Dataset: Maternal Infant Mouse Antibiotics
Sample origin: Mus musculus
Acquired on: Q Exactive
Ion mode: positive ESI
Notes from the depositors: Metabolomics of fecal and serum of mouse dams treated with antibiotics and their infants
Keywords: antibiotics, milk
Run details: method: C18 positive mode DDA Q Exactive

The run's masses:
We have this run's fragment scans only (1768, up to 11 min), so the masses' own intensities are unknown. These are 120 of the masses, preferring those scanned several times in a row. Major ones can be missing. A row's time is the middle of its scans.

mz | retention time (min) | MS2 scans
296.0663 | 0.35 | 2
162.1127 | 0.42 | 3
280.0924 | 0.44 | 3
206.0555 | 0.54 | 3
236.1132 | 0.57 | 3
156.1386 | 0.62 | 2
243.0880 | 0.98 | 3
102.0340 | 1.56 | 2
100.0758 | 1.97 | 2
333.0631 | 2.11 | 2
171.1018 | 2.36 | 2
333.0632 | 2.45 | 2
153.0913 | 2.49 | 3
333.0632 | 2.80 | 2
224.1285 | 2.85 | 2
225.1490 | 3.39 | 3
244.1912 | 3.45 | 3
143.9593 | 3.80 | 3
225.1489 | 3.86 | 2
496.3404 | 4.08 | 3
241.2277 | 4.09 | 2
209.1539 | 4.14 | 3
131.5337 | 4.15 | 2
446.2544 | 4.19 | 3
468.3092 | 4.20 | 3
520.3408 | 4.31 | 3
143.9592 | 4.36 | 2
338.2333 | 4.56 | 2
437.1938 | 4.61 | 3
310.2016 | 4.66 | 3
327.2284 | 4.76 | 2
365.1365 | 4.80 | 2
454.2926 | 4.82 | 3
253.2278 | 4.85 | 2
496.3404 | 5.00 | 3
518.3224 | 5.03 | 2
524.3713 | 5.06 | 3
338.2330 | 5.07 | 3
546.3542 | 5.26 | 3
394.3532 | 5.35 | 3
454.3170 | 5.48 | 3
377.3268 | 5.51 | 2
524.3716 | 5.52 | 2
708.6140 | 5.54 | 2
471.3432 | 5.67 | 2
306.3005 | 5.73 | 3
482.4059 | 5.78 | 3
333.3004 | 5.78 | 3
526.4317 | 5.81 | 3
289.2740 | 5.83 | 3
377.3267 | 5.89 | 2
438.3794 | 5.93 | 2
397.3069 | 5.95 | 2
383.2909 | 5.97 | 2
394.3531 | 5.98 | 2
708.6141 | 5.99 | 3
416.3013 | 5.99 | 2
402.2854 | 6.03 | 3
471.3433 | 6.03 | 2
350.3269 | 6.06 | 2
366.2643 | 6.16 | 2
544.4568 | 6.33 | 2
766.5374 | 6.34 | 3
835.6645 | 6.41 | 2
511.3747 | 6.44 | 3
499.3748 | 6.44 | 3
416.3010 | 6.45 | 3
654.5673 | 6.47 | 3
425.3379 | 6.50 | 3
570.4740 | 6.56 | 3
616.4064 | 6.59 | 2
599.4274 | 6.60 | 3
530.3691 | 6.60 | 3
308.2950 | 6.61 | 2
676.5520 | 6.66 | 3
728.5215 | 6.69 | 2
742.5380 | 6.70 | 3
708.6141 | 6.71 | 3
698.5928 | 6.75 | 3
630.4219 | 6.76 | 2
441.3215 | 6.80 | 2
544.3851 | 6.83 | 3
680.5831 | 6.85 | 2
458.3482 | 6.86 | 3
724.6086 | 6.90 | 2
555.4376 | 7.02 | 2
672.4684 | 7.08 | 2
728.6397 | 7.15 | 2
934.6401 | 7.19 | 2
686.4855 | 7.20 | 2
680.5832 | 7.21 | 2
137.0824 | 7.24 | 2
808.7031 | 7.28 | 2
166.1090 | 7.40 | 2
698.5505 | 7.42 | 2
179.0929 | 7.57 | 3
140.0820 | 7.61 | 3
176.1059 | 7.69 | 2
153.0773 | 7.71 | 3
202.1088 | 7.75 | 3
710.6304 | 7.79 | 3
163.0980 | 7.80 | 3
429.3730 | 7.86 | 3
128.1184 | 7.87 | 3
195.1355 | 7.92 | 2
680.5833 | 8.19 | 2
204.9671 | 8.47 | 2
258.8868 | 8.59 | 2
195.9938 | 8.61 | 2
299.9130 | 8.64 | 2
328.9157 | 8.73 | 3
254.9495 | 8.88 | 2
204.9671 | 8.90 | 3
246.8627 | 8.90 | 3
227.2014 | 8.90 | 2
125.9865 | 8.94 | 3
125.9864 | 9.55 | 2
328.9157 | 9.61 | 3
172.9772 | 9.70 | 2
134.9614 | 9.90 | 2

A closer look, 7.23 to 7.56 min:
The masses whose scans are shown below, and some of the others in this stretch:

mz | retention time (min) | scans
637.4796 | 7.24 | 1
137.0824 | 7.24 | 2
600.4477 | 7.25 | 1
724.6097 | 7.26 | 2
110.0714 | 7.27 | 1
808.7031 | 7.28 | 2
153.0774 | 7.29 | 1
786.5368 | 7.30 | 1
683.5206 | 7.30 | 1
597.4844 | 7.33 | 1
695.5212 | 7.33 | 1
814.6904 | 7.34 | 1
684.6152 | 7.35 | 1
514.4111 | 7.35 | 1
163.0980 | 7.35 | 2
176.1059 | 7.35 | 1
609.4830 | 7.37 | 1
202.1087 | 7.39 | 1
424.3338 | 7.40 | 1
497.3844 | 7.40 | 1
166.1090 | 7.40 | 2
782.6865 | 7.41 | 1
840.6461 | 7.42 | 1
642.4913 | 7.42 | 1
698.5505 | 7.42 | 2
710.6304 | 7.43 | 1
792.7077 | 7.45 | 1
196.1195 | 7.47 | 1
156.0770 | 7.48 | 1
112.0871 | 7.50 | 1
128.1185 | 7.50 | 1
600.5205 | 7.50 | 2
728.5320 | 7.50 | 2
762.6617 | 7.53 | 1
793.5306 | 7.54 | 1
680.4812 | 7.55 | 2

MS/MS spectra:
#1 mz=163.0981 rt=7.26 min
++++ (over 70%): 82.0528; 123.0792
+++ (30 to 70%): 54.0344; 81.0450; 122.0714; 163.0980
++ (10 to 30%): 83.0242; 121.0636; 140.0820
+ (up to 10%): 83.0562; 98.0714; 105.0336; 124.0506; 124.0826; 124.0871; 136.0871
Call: Composition C8H11N4+; not identified further. Confidence 1.00.
Peaks:
  54.0344 = C3H4N+ (loss of C5H7N3)
  81.0450 = C4H5N2+ (loss of C4H6N2)
  98.0714 = C4H8N3+ (loss of C4H3N)
  121.0636 = C6H7N3+•
  122.0714 = C6H8N3+ (loss of C2H3N)
  123.0792 = C6H9N3+•
  124.0871 = C6H10N3+ (loss of C2HN)
  136.0871 = C7H10N3+ (loss of HCN)
  163.0980 = C8H11N4+ precursor

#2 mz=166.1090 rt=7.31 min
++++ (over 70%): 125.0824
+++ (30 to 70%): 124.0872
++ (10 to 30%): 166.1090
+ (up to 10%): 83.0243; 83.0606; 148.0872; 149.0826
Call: Composition C7H12N5+; not identified further. Confidence 1.00.
Peaks:
  83.0606 = C4H7N2+ (loss of C3H5N3)
  124.0872 = C6H10N3+ (loss of CH2N2)
  125.0824 = C5H9N4+ (loss of C2H3N)
  149.0826 = C7H9N4+ (loss of NH3)
  166.1090 = C7H12N5+ precursor

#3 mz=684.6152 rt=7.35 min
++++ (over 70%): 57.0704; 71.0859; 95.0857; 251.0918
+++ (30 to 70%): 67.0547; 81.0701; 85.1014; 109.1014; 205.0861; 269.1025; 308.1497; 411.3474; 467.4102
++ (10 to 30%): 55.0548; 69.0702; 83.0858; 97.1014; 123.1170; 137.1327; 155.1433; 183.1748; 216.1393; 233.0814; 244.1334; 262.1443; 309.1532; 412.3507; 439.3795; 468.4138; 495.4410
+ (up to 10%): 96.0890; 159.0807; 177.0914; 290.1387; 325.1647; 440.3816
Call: Composition C41H82NO6+; not identified further. Confidence 1.00.
Peaks:
  55.0548 = C4H7+
  57.0704 = C4H9+
  67.0547 = C5H7+
  69.0702 = C5H9+
  71.0859 = C5H11+
  81.0701 = C6H9+
  83.0858 = C6H11+
  85.1014 = C6H13+
  95.0857 = C7H11+
  97.1014 = C7H13+
  109.1014 = C8H13+
  123.1170 = C9H15+
  137.1327 = C10H17+
  155.1433 = C10H19O+
  159.0807 = C11H11O+
  177.0914 = C11H13O2+
  183.1748 = C12H23O+
  205.0861 = C12H13O3+
  216.1393 = C14H18NO+
  411.3474 = C25H47O4+
  439.3795 = C27H51O4+
  467.4102 = C29H55O4+
  495.4410 = C31H59O4+ (loss of C10H23NO2)

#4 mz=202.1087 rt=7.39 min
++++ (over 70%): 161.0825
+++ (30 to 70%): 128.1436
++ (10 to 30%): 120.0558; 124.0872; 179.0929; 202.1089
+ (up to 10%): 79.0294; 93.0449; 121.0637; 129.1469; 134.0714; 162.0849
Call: Composition C10H12N5+; not identified further. Confidence 0.98.
Peaks:
  79.0294 = C4H3N2+ (loss of C6H9N3)
  93.0449 = C5H5N2+ (loss of C5H7N3)
  120.0558 = C6H6N3+ (loss of C4H6N2)
  124.0872 = C6H10N3+ (loss of C4H2N2)
  134.0714 = C7H8N3+ (loss of C3H4N2)
  161.0825 = C8H9N4+ (loss of C2H3N)
  202.1089 = C10H12N5+ precursor

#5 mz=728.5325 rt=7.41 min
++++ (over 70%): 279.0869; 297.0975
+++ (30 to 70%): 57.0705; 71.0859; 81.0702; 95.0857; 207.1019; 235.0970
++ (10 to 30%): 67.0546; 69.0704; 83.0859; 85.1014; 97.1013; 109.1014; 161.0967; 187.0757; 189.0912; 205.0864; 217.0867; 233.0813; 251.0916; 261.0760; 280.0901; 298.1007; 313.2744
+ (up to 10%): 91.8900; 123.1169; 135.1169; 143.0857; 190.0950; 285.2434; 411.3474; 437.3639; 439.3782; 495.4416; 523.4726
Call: Small ions: 143.0857 C11H11+, 135.1169 C10H15+, 123.1169 C9H15+, 109.1014 C8H13+, 97.1013 C7H13+, 95.0857 C7H11+, 85.1014 C6H13+, 83.0859 C6H11+, 81.0702 C6H9+, 71.0859 C5H11+, 69.0704 C5H9+, 67.0546 C5H7+.

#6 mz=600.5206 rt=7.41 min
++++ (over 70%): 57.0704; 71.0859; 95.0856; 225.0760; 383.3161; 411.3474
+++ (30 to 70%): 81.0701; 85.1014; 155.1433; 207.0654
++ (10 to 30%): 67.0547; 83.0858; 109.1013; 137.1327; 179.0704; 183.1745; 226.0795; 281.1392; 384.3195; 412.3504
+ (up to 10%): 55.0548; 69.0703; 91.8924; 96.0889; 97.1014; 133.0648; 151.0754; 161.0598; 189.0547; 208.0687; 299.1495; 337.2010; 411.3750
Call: Level 3: TG 32:0 | C35H66O6 | [M+NH4]+.
Peaks:
  55.0548 = C4H7+
  57.0704 = C4H9+
  67.0547 = C5H7+
  69.0703 = C5H9+
  71.0859 = C5H11+
  81.0701 = C6H9+
  83.0858 = C6H11+
  85.1014 = C6H13+
  95.0856 = C7H11+
  97.1014 = C7H13+
  109.1013 = C8H13+
  133.0648 = C9H9O+
  137.1327 = C10H17+
  151.0754 = C9H11O2+
  155.1433 = C10H19O+
  161.0598 = C10H9O2+
  179.0704 = C10H11O3+
  183.1745 = C12H23O+
  383.3161 = C23H43O4+
  411.3474 = C25H47O4+ (loss of C10H23NO2)

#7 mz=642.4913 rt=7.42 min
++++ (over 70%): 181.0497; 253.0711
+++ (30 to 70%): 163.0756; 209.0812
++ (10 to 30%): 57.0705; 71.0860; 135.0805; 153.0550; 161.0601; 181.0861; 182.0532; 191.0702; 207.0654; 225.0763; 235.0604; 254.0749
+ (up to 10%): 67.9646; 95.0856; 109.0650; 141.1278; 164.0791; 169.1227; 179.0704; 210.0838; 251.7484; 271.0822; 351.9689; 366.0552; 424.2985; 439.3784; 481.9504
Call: Small ions: 153.0550 C8H9O3+, 141.1278 C9H17O+, 135.0805 C9H11O+, 95.0856 C7H11+, 71.0860 C5H11+.

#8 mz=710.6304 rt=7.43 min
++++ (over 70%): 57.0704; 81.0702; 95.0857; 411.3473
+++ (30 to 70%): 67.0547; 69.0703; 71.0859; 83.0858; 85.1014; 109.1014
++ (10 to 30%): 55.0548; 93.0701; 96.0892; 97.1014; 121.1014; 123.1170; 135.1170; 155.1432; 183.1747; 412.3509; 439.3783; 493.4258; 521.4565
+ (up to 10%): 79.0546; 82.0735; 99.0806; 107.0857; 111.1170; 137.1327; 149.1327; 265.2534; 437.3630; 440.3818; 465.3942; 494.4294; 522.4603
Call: triacylglycerol; TG 40:1; C43H80O6; [M+NH4]+.
Peaks:
  55.0548 = C4H7+
  57.0704 = C4H9+
  67.0547 = C5H7+
  69.0703 = C5H9+
  71.0859 = C5H11+
  79.0546 = C6H7+
  81.0702 = C6H9+
  83.0858 = C6H11+
  85.1014 = C6H13+
  93.0701 = C7H9+
  95.0857 = C7H11+
  97.1014 = C7H13+
  99.0806 = C6H11O+
  107.0857 = C8H11+
  109.1014 = C8H13+
  111.1170 = C8H15+
  121.1014 = C9H13+
  123.1170 = C9H15+
  135.1170 = C10H15+
  137.1327 = C10H17+
  149.1327 = C11H17+
  155.1432 = C10H19O+
  183.1747 = C12H23O+
  265.2534 = C18H33O+
  411.3473 = C25H47O4+
  437.3630 = C27H49O4+
  439.3783 = C27H51O4+
  465.3942 = C29H53O4+
  493.4258 = C31H57O4+
  521.4565 = C33H61O4+ (loss of C10H23NO2)

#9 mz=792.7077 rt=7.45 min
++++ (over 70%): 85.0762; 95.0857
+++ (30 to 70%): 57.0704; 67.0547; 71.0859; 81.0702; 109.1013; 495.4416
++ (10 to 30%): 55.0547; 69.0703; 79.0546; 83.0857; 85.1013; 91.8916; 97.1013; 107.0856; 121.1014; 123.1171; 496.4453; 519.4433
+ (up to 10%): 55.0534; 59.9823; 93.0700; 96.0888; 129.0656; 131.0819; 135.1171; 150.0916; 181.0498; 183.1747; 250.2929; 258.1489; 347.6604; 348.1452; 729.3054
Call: Tentative composition C49H94NO6+. Confidence 0.83. Class: Glycerolipids.
Peaks:
  55.0534 = C4H7+
  55.0547 = C4H7+
  57.0704 = C4H9+
  67.0547 = C5H7+
  69.0703 = C5H9+
  71.0859 = C5H11+
  79.0546 = C6H7+
  81.0702 = C6H9+
  83.0857 = C6H11+
  85.1013 = C6H13+
  93.0700 = C7H9+
  95.0857 = C7H11+
  97.1013 = C7H13+
  107.0856 = C8H11+
  109.1013 = C8H13+
  121.1014 = C9H13+
  123.1171 = C9H15+
  135.1171 = C10H15+
  150.0916 = C9H12NO+
  181.0498 = C9H9O4+
  183.1747 = C12H23O+
  258.1489 = C16H20NO2+
  495.4416 = C31H59O4+

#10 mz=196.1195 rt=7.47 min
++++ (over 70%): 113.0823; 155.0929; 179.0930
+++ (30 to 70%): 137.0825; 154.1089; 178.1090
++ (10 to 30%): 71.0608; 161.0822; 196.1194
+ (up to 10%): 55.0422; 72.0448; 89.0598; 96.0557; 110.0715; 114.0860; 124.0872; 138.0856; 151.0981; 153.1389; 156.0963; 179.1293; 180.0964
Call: Composition C8H14N5O+; not identified further. Confidence 0.98.
Peaks:
  71.0608 = C3H7N2+ (loss of C5H7N3O)
  72.0448 = C3H6NO+ (loss of C5H8N4)
  96.0557 = C4H6N3+ (loss of C4H8N2O)
  110.0715 = C5H8N3+ (loss of C3H6N2O)
  113.0823 = C4H9N4+ (loss of C4H5NO)
  124.0872 = C6H10N3+ (loss of C2H4N2O)
  137.0825 = C6H9N4+ (loss of C2H5NO)
  151.0981 = C7H11N4+ (loss of CH3NO)
  154.1089 = C6H12N5+ (loss of C2H2O)
  155.0929 = C6H11N4O+ (loss of C2H3N)
  161.0822 = C8H9N4+ (loss of H2O + NH3)
  178.1090 = C8H12N5+ (loss of H2O)
  179.0930 = C8H11N4O+ (loss of NH3)
  196.1194 = C8H14N5O+ precursor

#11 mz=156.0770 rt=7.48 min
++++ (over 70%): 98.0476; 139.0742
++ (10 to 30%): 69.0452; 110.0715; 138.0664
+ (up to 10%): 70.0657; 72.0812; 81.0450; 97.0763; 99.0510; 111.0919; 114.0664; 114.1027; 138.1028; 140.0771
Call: C6H10N3O2+; most likely C6H9N3O2 as [M+H]+. No structure assigned. Confidence 0.89.
Peaks:
  69.0452 = C3H5N2+ (loss of C3H5NO2)
  70.0657 = C4H8N+ (loss of C2H2N2O2)
  72.0812 = C4H10N+ (loss of C2N2O2)
  81.0450 = C4H5N2+ (loss of C2H5NO2)
  97.0763 = C5H9N2+ (loss of CHNO2)
  110.0715 = C5H8N3+ (loss of CH2O2)
  114.0664 = C4H8N3O+ (loss of C2H2O)
  138.0664 = C6H8N3O+ (loss of H2O)
  139.0742 = C6H9N3O+•

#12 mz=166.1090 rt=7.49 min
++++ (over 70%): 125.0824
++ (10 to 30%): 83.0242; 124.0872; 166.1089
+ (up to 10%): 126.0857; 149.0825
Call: Composition C7H12N5+; not identified further. Confidence 1.00.
Peaks:
  124.0872 = C6H10N3+ (loss of CH2N2)
  125.0824 = C5H9N4+ (loss of C2H3N)
  149.0825 = C7H9N4+ (loss of NH3)
  166.1089 = C7H12N5+ precursor

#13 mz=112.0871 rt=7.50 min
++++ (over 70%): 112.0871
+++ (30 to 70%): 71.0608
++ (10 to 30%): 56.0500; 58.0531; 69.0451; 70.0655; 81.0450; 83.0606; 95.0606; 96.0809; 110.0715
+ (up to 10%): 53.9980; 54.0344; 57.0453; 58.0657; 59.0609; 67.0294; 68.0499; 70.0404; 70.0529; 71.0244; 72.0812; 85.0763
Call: Composition C5H10N3+; not identified further. Confidence 1.00.
Peaks:
  54.0344 = C3H4N+ (loss of C2H6N2)
  56.0500 = C3H6N+ (loss of C2H4N2)
  57.0453 = C2H5N2+ (loss of C3H5N)
  58.0657 = C3H8N+ (loss of C2H2N2)
  59.0609 = C2H7N2+ (loss of C3H3N)
  67.0294 = C3H3N2+ (loss of C2H7N)
  68.0499 = C4H6N+ (loss of CH4N2)
  69.0451 = C3H5N2+ (loss of C2H5N)
  70.0655 = C4H8N+ (loss of CH2N2)
  71.0608 = C3H7N2+ (loss of C2H3N)
  72.0812 = C4H10N+ (loss of CN2)
  81.0450 = C4H5N2+ (loss of CH5N)
  83.0606 = C4H7N2+ (loss of CH3N)
  85.0763 = C4H9N2+ (loss of HCN)
  95.0606 = C5H7N2+ (loss of NH3)
  112.0871 = C5H10N3+ precursor

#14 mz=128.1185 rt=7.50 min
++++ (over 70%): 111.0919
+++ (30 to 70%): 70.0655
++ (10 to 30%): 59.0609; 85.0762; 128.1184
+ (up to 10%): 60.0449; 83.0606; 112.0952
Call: Composition C6H14N3+; not identified further. Confidence 1.00.
Possible structures for C6H13N3 [M+H]+ (probability):
  2-(2-methyl-4,5-dihydroimidazol-1-yl)ethanamine, CC1=NCCN1CCN (0.10)
  something else (0.90)
Peaks:
  59.0609 = C2H7N2+ (loss of C4H7N)
  70.0655 = C4H8N+ (loss of C2H6N2)
  83.0606 = C4H7N2+ (loss of C2H7N)
  85.0762 = C4H9N2+ (loss of C2H5N)
  111.0919 = C6H11N2+ (loss of NH3)
  128.1184 = C6H14N3+ precursor

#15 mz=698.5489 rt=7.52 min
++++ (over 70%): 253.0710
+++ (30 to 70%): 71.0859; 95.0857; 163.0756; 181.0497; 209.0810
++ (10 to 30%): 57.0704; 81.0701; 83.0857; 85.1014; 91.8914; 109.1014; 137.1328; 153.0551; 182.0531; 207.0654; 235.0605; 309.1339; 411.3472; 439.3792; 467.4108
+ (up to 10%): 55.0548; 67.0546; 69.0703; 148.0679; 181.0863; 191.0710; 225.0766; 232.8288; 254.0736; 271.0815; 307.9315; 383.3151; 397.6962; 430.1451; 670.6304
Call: Ranked ion formulas (unconfirmed): C40H77NO6P+ 0.60. If C40H77NO6P+: assigned ions: 191.0710 C11H11O3+, 181.0863 C10H13O3+, 163.0756 C10H11O2+, 153.0551 C8H9O3+, 137.1328 C10H17+, 109.1014 C8H13+, 95.0857 C7H11+, 85.1014 C6H13+, 83.0857 C6H11+, 81.0701 C6H9+, 71.0859 C5H11+, 69.0703 C5H9+, 67.0546 C5H7+, 57.0704 C4H9+, 55.0548 C4H7+.

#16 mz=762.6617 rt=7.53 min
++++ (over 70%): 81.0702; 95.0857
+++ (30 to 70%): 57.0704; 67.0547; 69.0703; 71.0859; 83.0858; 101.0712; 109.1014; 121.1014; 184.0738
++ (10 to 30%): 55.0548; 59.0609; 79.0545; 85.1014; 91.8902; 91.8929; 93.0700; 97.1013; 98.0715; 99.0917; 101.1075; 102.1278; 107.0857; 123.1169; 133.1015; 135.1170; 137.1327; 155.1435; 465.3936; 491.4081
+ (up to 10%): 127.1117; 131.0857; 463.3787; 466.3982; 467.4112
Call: Small ions: 155.1435 C10H19O+, 137.1327 C10H17+, 135.1170 C10H15+, 133.1015 C10H13+, 131.0857 C10H11+, 127.1117 C8H15O+, 123.1169 C9H15+, 121.1014 C9H13+, 109.1014 C8H13+, 107.0857 C8H11+, 102.1278 C6H16N+, 101.1075 C5H13N2+, 101.0712 C4H9N2O+, 99.0917 C5H11N2+, 98.0715 C4H8N3+, 97.1013 C7H13+, 95.0857 C7H11+, 93.0700 C7H9+, 85.1014 C6H13+, 83.0858 C6H11+, 81.0702 C6H9+, 79.0545 C6H7+, 71.0859 C5H11+, 69.0703 C5H9+, 67.0547 C5H7+, 59.0609 C2H7N2+, 57.0704 C4H9+.

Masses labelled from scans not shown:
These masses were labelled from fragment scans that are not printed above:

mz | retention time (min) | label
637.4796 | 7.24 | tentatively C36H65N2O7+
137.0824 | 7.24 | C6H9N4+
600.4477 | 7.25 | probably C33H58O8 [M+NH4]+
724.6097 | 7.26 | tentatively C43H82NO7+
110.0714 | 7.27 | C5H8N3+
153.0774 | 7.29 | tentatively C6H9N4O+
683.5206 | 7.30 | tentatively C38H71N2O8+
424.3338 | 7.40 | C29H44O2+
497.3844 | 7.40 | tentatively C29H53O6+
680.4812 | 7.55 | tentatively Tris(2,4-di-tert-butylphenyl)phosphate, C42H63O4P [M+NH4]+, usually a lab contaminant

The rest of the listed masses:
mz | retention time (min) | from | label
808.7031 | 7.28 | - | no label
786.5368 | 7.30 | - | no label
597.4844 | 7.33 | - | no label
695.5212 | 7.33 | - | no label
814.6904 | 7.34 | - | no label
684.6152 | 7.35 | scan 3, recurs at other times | C41H82NO6+ (perhaps background, or a peak's tail)
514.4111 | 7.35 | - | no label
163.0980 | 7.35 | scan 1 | C8H11N4+
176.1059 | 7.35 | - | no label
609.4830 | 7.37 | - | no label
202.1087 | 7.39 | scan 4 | C10H12N5+
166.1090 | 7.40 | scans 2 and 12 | C7H12N5+
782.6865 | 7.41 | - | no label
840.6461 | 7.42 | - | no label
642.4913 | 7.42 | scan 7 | no label
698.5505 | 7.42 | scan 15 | no label
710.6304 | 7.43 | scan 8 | TG 40:1, C43H80O6 [M+NH4]+
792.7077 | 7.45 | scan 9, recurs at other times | tentatively C49H94NO6+ (perhaps background, or a peak's tail)
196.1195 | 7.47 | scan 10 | C8H14N5O+
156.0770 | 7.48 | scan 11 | probably C6H9N3O2 [M+H]+
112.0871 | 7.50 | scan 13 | C5H10N3+
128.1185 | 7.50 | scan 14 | C6H14N3+
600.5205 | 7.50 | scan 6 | TG 32:0, C35H66O6 [M+NH4]+
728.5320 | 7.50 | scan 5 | no label
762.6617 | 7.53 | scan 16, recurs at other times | no label (perhaps background, or a peak's tail)
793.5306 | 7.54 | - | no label